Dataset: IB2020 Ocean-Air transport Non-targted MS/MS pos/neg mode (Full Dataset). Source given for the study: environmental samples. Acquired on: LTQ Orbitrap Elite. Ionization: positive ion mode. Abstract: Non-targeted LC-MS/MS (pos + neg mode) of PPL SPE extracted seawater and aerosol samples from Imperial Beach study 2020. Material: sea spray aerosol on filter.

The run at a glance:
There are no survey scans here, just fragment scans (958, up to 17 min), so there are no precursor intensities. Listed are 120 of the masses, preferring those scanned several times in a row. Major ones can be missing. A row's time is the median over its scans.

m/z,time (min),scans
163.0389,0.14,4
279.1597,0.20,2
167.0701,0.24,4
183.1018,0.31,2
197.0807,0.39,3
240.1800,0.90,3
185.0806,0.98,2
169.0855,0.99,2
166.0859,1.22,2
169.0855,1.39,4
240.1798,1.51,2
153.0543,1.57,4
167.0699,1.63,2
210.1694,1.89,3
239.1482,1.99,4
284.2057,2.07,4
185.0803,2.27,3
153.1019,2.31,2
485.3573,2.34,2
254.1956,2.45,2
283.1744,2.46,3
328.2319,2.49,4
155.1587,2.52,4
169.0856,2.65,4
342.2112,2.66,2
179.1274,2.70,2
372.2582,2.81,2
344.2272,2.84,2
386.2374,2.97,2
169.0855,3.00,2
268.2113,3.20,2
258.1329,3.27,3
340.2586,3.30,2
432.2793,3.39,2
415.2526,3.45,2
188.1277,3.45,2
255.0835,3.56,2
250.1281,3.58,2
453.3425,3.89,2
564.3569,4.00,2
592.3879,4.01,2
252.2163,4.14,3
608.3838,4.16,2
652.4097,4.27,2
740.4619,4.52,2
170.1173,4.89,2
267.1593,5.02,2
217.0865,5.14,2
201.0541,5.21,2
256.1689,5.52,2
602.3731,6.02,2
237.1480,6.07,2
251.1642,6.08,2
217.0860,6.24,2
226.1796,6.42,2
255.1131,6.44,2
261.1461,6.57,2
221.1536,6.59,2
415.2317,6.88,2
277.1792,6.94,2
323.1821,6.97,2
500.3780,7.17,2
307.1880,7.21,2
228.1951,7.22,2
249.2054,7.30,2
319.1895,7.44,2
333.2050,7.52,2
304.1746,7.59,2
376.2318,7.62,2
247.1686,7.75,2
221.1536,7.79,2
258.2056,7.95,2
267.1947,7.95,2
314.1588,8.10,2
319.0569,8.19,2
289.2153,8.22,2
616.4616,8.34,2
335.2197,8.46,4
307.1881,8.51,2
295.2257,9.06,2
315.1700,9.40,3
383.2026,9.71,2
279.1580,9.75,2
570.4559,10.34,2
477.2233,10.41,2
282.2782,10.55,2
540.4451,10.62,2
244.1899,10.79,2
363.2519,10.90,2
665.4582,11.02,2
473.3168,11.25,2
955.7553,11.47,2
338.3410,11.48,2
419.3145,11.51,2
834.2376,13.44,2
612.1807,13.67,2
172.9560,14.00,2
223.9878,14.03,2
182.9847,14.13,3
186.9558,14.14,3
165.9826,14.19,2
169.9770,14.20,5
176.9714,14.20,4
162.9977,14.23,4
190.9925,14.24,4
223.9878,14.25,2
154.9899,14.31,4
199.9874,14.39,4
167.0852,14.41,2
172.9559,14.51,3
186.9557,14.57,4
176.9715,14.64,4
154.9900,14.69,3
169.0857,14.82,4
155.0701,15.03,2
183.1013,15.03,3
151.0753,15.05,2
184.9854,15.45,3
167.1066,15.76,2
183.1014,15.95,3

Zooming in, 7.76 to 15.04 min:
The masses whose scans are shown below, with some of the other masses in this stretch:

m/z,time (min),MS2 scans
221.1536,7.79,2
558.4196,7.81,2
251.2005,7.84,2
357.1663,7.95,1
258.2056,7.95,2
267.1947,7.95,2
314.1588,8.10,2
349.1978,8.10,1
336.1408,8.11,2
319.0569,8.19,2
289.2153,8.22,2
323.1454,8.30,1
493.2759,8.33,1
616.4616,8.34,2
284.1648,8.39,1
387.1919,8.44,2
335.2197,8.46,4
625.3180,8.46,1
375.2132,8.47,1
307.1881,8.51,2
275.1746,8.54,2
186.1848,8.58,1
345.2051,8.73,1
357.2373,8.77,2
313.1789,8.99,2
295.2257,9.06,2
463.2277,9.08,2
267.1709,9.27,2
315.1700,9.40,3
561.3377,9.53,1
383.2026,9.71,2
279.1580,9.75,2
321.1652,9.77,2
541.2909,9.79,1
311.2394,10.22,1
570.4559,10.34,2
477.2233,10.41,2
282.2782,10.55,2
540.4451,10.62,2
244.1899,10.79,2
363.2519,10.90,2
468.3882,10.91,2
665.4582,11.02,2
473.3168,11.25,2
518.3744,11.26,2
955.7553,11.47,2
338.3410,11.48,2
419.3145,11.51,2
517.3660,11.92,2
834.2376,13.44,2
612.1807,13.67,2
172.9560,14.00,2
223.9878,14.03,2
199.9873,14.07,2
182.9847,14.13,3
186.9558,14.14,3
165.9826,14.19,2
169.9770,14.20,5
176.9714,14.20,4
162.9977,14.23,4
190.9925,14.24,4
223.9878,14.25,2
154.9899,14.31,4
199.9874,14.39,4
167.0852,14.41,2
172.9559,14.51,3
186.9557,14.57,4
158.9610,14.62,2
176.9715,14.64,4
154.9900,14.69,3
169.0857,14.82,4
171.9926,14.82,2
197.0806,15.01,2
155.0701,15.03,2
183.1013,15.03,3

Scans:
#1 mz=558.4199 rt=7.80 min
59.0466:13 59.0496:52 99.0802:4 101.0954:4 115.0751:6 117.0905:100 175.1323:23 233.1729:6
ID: [M+NH4]+ of C27H56O10; best candidate, uncertain: PPG (9), CC(O)COC(C)COC(C)COC(C)COC(C)COC(C)COC(C)COC(C)COC(C)CO. Confidence 0.70.
Possible structures for C27H56O10 [M+NH4]+ (probability): PPG (9), CC(O)COC(C)COC(C)COC(C)COC(C)COC(C)COC(C)COC(C)COC(C)CO, p=0.70 | none of these, p=0.30
Peak formulas, by exact mass: 233.1729: C12H25O4+ | 175.1323: C9H19O3+ | 117.0905: C6H13O2+ | 115.0751: C6H11O2+ | 101.0954: C6H13O+ | 99.0802: C6H11O+ | 59.0496: C3H7O+

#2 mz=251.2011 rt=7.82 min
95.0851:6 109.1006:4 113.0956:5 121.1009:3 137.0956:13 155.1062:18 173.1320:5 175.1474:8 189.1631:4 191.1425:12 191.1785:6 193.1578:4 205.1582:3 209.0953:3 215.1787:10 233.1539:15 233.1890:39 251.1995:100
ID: Likely formula C16H26O2 ([M+H]+, ion C16H27O2+). Confidence 0.76.
Peak formulas, by exact mass: 251.1995: precursor | 233.1890: C16H25O+ loss of H2O | 215.1787: C16H23+ loss of 2 H2O | 205.1582: C14H21O+ loss of C2H6O | 193.1578: C13H21O+ loss of C3H6O | 191.1785: C14H23+ loss of C2H4O2 | 191.1425: C13H19O+ loss of C3H8O | 189.1631: C14H21+ loss of C2H6O2 | 175.1474: C13H19+ loss of C3H8O2 | 173.1320: C13H17+ | 155.1062: C9H15O2+ loss of C7H12 | 137.0956: C9H13O+ | 121.1009: C9H13+ | 113.0956: C7H13O+ | 109.1006: C8H13+ | 95.0851: C7H11+

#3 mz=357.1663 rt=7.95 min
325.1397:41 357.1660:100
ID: Best ion formula, uncertain: C19H26NaO5+. A better scan would help confirm this. Confidence 0.79.
Peak formulas, by exact mass: 357.1660: precursor | 325.1397: C18H22NaO4+ loss of CH4O

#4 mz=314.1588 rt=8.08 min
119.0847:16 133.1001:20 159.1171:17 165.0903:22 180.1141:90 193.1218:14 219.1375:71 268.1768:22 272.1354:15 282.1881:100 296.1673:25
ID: Fragments with one fitting formula: 133.1001 C10H13+, 119.0847 C9H11+. No formula scored well. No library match.

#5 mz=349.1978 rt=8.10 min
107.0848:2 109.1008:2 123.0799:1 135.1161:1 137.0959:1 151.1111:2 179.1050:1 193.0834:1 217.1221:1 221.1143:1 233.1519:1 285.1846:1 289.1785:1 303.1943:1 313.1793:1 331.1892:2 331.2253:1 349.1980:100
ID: Fragments with one fitting formula: 151.1111 C10H15O+, 137.0959 C9H13O+, 135.1161 C10H15+, 123.0799 C8H11O+, 109.1008 C8H13+, 107.0848 C8H11+. No formula scored well. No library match.

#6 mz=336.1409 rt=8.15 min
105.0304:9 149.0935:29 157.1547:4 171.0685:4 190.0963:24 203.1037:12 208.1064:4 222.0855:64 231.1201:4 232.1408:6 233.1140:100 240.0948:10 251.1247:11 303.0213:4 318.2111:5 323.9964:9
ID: Tentative formulas, best first: C15H23NNaO6+, score 0.10. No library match.

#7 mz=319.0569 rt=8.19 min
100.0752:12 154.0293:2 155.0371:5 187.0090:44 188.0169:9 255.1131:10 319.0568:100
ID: Likely formula C10H20N2O2S3 ([M+Na]+, ion C10H20N2NaO2S3+). Confidence 0.80.
Possible structures for C10H20N2O2S3 [M+Na]+ (probability): CCN(CC)C(=O)SSSC(=O)N(CC)CC (in silico), p=0.20 | none of these, p=0.80
Peak formulas, by exact mass: 319.0568: precursor | 255.1131: C10H20N2NaO2S+ loss of S2 | 188.0169: C5H11NNaOS2+ | 154.0293: C5H9NNaOS+ | 100.0752: C5H10NO+

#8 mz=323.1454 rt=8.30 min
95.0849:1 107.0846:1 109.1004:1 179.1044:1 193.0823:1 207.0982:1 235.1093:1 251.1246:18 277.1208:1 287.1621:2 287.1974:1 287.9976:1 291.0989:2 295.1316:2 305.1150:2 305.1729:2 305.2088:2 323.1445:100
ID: Best ion formula, uncertain: C15H24NaO6+. Confidence 0.88.
Peak formulas, by exact mass: 323.1445: precursor | 251.1246: C12H20NaO4+ loss of C3H4O2 | 207.0982: C10H16NaO3+ | 193.0823: C9H14NaO3+ | 179.1044: C9H16NaO2+ | 109.1004: C8H13+ | 107.0846: C8H11+ | 95.0849: C7H11+

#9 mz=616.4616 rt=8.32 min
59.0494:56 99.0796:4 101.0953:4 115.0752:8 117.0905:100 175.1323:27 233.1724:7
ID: Likely PPG (10), CC(O)COC(C)COC(C)COC(C)COC(C)COC(C)COC(C)COC(C)COC(C)COC(C)CO (C30H62O11, [M+NH4]+). Confidence 0.80. Likely class: Organooxygen compounds.
Possible structures for C30H62O11 [M+NH4]+ (probability): PPG (10), CC(O)COC(C)COC(C)COC(C)COC(C)COC(C)COC(C)COC(C)COC(C)COC(C)CO, p=0.80 | CC(O)COC(C)COC(C)COC(C)COC(C)COCC(C)OCC(C)OCC(C)OCC(C)OCC(C)O, p=0.06 | none of these, p=0.14
Peak formulas, by exact mass: 175.1323: C9H19O3+ | 117.0905: C6H13O2+ | 115.0752: C6H11O2+ | 101.0953: C6H13O+ | 99.0796: C6H11O+ | 59.0494: C3H7O+

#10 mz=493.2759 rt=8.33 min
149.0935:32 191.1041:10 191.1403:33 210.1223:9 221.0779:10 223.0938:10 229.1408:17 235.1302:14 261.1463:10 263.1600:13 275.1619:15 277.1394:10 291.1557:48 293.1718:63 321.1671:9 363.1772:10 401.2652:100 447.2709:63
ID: Precursor loses CH2O2 to 447.2709. No formula scored well. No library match.

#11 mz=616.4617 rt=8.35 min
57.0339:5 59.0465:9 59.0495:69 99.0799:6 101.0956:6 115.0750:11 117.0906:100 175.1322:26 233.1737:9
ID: [M+NH4]+ of C30H62O11; best candidate, uncertain: PPG (10), CC(O)COC(C)COC(C)COC(C)COC(C)COC(C)COC(C)COC(C)COC(C)COC(C)CO. Confidence 0.65. Likely class: Organooxygen compounds.
Possible structures for C30H62O11 [M+NH4]+ (probability): PPG (10), CC(O)COC(C)COC(C)COC(C)COC(C)COC(C)COC(C)COC(C)COC(C)COC(C)CO, p=0.65 | CC(O)COC(C)COC(C)COC(C)COC(C)COCC(C)OCC(C)OCC(C)OCC(C)OCC(C)O, p=0.07 | none of these, p=0.28
Peak formulas, by exact mass: 233.1737: C12H25O4+ | 175.1322: C9H19O3+ | 117.0906: C6H13O2+ | 115.0750: C6H11O2+ | 101.0956: C6H13O+ | 99.0799: C6H11O+ | 59.0495: C3H7O+ | 57.0339: C3H5O+

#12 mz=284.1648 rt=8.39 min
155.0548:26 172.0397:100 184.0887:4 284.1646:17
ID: Best ion formula, uncertain: C13H27NNaO2S+. Confidence 0.57.
Peak formulas, by exact mass: 284.1646: precursor | 172.0397: C5H11NNaO2S+

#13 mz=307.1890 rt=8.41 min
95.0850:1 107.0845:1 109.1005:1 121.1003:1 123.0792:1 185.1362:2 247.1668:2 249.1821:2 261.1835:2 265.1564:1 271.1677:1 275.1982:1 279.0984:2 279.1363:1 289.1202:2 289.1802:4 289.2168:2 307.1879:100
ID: The ion is C18H27O4+.

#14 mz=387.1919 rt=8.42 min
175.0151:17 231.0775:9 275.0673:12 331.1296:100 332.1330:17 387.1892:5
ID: Best ion formula, uncertain: C21H27N2O5+. A better scan would help confirm this.

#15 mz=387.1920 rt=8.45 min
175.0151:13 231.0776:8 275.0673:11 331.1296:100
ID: Best ion formula, uncertain: C21H27N2O5+. A better scan would help confirm this.

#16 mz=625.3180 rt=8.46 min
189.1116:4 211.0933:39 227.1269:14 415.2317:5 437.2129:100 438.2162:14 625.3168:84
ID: Best ion formula, uncertain: C30H50NaO12+.
Peak formulas, by exact mass: 625.3168: precursor | 437.2129: C21H34NaO8+ | 415.2317: C21H35O8+ | 227.1269: C12H19O4+ | 211.0933: C9H16NaO4+ | 189.1116: C9H17O4+

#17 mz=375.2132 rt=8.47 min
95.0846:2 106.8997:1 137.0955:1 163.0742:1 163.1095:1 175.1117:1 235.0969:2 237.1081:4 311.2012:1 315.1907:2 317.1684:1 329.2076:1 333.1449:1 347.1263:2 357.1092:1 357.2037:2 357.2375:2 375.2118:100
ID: The ion is C20H32NaO5+.

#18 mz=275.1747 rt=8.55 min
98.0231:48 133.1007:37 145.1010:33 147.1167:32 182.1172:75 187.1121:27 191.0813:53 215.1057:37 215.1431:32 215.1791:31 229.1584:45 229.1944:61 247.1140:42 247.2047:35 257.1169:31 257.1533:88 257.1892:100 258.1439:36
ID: Fragments with one fitting formula: 147.1167 C11H15+, 145.1010 C11H13+, 133.1007 C10H13+, 98.0231 C4H4NO2+. No formula scored well. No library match.

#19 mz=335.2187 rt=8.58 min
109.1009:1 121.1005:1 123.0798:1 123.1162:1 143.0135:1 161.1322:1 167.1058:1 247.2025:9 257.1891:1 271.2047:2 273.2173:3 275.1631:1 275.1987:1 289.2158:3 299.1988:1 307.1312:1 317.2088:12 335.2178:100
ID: Best ion formula, uncertain: C18H32NaO4+. A better scan would help confirm this.

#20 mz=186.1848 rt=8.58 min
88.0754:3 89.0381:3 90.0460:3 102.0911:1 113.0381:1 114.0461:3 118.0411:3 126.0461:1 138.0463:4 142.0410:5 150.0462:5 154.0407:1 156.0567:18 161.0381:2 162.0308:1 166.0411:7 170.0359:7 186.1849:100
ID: Best ion formula, uncertain: C11H24NO+. This spectrum alone may not be enough to confirm it.

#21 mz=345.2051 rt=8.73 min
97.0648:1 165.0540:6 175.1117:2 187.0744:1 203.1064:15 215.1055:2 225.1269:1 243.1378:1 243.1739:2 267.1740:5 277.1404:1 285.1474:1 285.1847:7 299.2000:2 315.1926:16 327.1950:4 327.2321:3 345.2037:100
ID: The ion is C21H29O4+. Confidence 0.99.
Peak formulas, by exact mass: 345.2037: precursor | 327.1950: C21H27O3+ loss of H2O | 299.2000: C20H27O2+ loss of CH2O2 | 285.1847: C19H25O2+ loss of C2H4O2 | 285.1474: C18H21O3+ loss of C3H8O | 267.1740: C19H23O+ loss of C2H6O3 | 243.1739: C17H23O+ | 243.1378: C16H19O2+ | 225.1269: C16H17O+ | 215.1055: C14H15O2+ | 203.1064: C13H15O2+ | 187.0744: C12H11O2+ | 175.1117: C12H15O+ | 165.0540: C9H9O3+ | 97.0648: C6H9O+

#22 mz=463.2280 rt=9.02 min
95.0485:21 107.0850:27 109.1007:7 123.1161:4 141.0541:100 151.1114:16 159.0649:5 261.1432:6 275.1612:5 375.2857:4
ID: Fragments with one fitting formula: 159.0649 C7H11O4+, 151.1114 C10H15O+, 141.0541 C7H9O3+, 109.1007 C8H13+, 107.0850 C8H11+, 95.0485 C6H7O+. No formula scored well. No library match.

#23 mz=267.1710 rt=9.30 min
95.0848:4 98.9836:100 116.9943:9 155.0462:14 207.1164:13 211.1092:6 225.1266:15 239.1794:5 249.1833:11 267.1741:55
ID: Tentative formulas, best first: C12H28O4P+, score 0.79. If right, neutral C12H27O4P, [M+H]+. Assuming C12H28O4P+: fragments: 211.1092 C8H20O4P+, 155.0462 C4H12O4P+, 98.9836 H4O4P+, 95.0848 C7H11+. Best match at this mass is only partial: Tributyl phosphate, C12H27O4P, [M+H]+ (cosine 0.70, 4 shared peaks).

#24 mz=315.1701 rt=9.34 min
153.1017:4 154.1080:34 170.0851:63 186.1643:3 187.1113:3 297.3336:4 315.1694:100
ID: Fragments with one fitting formula: 154.1080 C6H12N5+, 153.1017 C8H13N2O+. No formula scored well. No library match.

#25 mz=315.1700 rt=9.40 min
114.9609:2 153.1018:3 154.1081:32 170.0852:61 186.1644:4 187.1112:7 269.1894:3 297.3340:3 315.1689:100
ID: Fragments with one fitting formula: 154.1081 C6H12N5+, 153.1018 C8H13N2O+. No formula scored well. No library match.

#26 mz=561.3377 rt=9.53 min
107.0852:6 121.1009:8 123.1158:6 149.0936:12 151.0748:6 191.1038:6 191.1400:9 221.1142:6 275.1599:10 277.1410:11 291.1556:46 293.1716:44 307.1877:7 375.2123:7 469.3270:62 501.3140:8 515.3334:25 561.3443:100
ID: Tentative formulas, best first: C30H50NaO8+, score 0.54. If right, neutral C30H50O8, [M+Na]+. Assuming C30H50NaO8+: fragments: 515.3334 C29H48NaO6+, 469.3270 C28H46NaO4+, 375.2123 C20H32NaO5+, 307.1877 C16H28NaO4+, 293.1716 C15H26NaO4+, 291.1556 C15H24NaO4+, 275.1599 C15H24NaO3+, 221.1142 C11H18NaO3+, 191.1400 C11H20NaO+, 191.1038 C10H16NaO2+, 151.0748 C9H11O2+, 149.0936 C8H14NaO+, 123.1158 C9H15+, 121.1009 C9H13+, 107.0852 C8H11+. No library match.

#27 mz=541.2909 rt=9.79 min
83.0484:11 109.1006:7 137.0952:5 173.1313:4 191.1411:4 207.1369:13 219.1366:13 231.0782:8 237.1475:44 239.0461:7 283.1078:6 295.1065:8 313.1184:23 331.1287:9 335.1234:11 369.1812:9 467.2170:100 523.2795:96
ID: Precursor loses H2O to 523.2795. Fragments with one fitting formula: 137.0952 C9H13O+, 109.1006 C8H13+, 83.0484 C5H7O+. No formula scored well. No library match.

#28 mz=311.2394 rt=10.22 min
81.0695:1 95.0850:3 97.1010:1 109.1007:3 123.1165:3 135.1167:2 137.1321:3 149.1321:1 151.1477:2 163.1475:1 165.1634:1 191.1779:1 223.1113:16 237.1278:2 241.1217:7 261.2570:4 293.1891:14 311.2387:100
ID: Fragments with one fitting formula: 165.1634 C12H21+, 163.1475 C12H19+, 151.1477 C11H19+, 149.1321 C11H17+, 137.1321 C10H17+, 135.1167 C10H15+, 123.1165 C9H15+, 109.1007 C8H13+, 97.1010 C7H13+, 95.0850 C7H11+, 81.0695 C6H9+. No formula scored well. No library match.

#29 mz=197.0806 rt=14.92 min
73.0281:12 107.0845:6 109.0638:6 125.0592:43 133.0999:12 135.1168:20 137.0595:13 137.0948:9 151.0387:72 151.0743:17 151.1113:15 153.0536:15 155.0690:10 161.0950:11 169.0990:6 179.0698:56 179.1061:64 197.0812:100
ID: Likely formula C10H12O4 ([M+H]+, ion C10H13O4+). Confidence 0.90.
Peak formulas, by exact mass: 197.0812: precursor | 179.0698: C10H11O3+ loss of H2O | 155.0690: C8H11O3+ loss of C2H2O | 153.0536: C8H9O3+ loss of C2H4O | 151.0743: C9H11O2+ loss of CH2O2 | 151.0387: C8H7O3+ loss of C2H6O | 137.0595: C8H9O2+ loss of C2H4O2 | 125.0592: C7H9O2+ loss of C3H4O2 | 109.0638: C7H9O+ loss of C3H4O3 | 107.0845: C8H11+ loss of C2H2O4 | 73.0281: C3H5O2+

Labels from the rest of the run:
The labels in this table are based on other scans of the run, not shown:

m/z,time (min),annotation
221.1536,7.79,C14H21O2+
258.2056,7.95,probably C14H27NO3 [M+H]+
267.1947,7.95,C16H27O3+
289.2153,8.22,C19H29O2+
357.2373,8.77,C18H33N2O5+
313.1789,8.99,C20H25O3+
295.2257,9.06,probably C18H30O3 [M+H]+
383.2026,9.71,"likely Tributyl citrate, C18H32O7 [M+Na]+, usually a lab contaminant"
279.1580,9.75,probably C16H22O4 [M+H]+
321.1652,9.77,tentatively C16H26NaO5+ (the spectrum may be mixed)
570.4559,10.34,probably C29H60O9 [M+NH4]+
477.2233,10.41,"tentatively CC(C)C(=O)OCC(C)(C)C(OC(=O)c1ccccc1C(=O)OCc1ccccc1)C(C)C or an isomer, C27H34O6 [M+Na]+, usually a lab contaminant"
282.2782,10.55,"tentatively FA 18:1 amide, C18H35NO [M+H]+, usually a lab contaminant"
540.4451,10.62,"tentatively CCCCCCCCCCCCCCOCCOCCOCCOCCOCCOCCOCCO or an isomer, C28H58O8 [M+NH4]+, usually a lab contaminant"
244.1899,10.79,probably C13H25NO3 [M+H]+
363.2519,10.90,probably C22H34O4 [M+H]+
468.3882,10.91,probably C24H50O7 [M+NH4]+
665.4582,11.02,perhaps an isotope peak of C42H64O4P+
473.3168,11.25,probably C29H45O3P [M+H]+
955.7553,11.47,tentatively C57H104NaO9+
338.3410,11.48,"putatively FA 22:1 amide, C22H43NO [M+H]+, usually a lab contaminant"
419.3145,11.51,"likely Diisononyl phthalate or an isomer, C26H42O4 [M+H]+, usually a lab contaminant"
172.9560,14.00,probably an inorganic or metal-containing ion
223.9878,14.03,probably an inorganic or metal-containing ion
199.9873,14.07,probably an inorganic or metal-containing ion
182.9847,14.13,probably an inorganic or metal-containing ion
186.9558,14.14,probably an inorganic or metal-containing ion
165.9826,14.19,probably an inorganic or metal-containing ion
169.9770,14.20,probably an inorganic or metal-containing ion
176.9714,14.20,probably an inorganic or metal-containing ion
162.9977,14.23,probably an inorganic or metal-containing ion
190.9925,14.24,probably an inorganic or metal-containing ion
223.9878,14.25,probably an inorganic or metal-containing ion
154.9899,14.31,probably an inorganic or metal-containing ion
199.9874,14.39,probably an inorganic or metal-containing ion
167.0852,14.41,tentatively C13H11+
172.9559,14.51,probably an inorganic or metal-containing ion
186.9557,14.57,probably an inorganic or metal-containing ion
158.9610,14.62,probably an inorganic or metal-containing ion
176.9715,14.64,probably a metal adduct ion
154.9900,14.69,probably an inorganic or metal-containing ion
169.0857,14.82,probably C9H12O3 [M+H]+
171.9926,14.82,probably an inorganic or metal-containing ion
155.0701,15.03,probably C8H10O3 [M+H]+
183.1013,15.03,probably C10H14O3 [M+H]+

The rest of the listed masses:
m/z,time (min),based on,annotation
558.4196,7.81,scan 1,"tentatively PPG (9), C27H56O10 [M+NH4]+, usually a lab contaminant"
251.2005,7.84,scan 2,probably C16H26O2 [M+H]+
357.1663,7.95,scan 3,tentatively C19H26NaO5+
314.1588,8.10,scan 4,no label
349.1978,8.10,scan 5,no label
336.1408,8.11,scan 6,no label
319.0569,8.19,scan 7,probably C10H20N2O2S3 [M+Na]+
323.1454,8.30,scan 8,tentatively C15H24NaO6+
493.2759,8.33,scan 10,no label
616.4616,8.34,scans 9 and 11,"likely PPG (10), C30H62O11 [M+NH4]+, usually a lab contaminant"
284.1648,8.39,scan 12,tentatively C13H27NNaO2S+
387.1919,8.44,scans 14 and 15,tentatively C21H27N2O5+
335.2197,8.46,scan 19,tentatively C18H32NaO4+
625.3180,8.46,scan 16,tentatively C30H50NaO12+
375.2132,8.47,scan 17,probably C20H32NaO5+
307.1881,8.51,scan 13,probably C18H27O4+
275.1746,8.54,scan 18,no label
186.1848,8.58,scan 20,tentatively C11H24NO+
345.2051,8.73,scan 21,C21H29O4+
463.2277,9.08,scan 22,no label
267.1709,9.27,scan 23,no label
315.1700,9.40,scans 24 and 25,no label
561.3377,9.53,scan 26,no label
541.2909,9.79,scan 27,no label
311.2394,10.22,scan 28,no label
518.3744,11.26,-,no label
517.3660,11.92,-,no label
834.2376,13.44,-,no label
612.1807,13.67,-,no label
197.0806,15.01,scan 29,probably C10H12O4 [M+H]+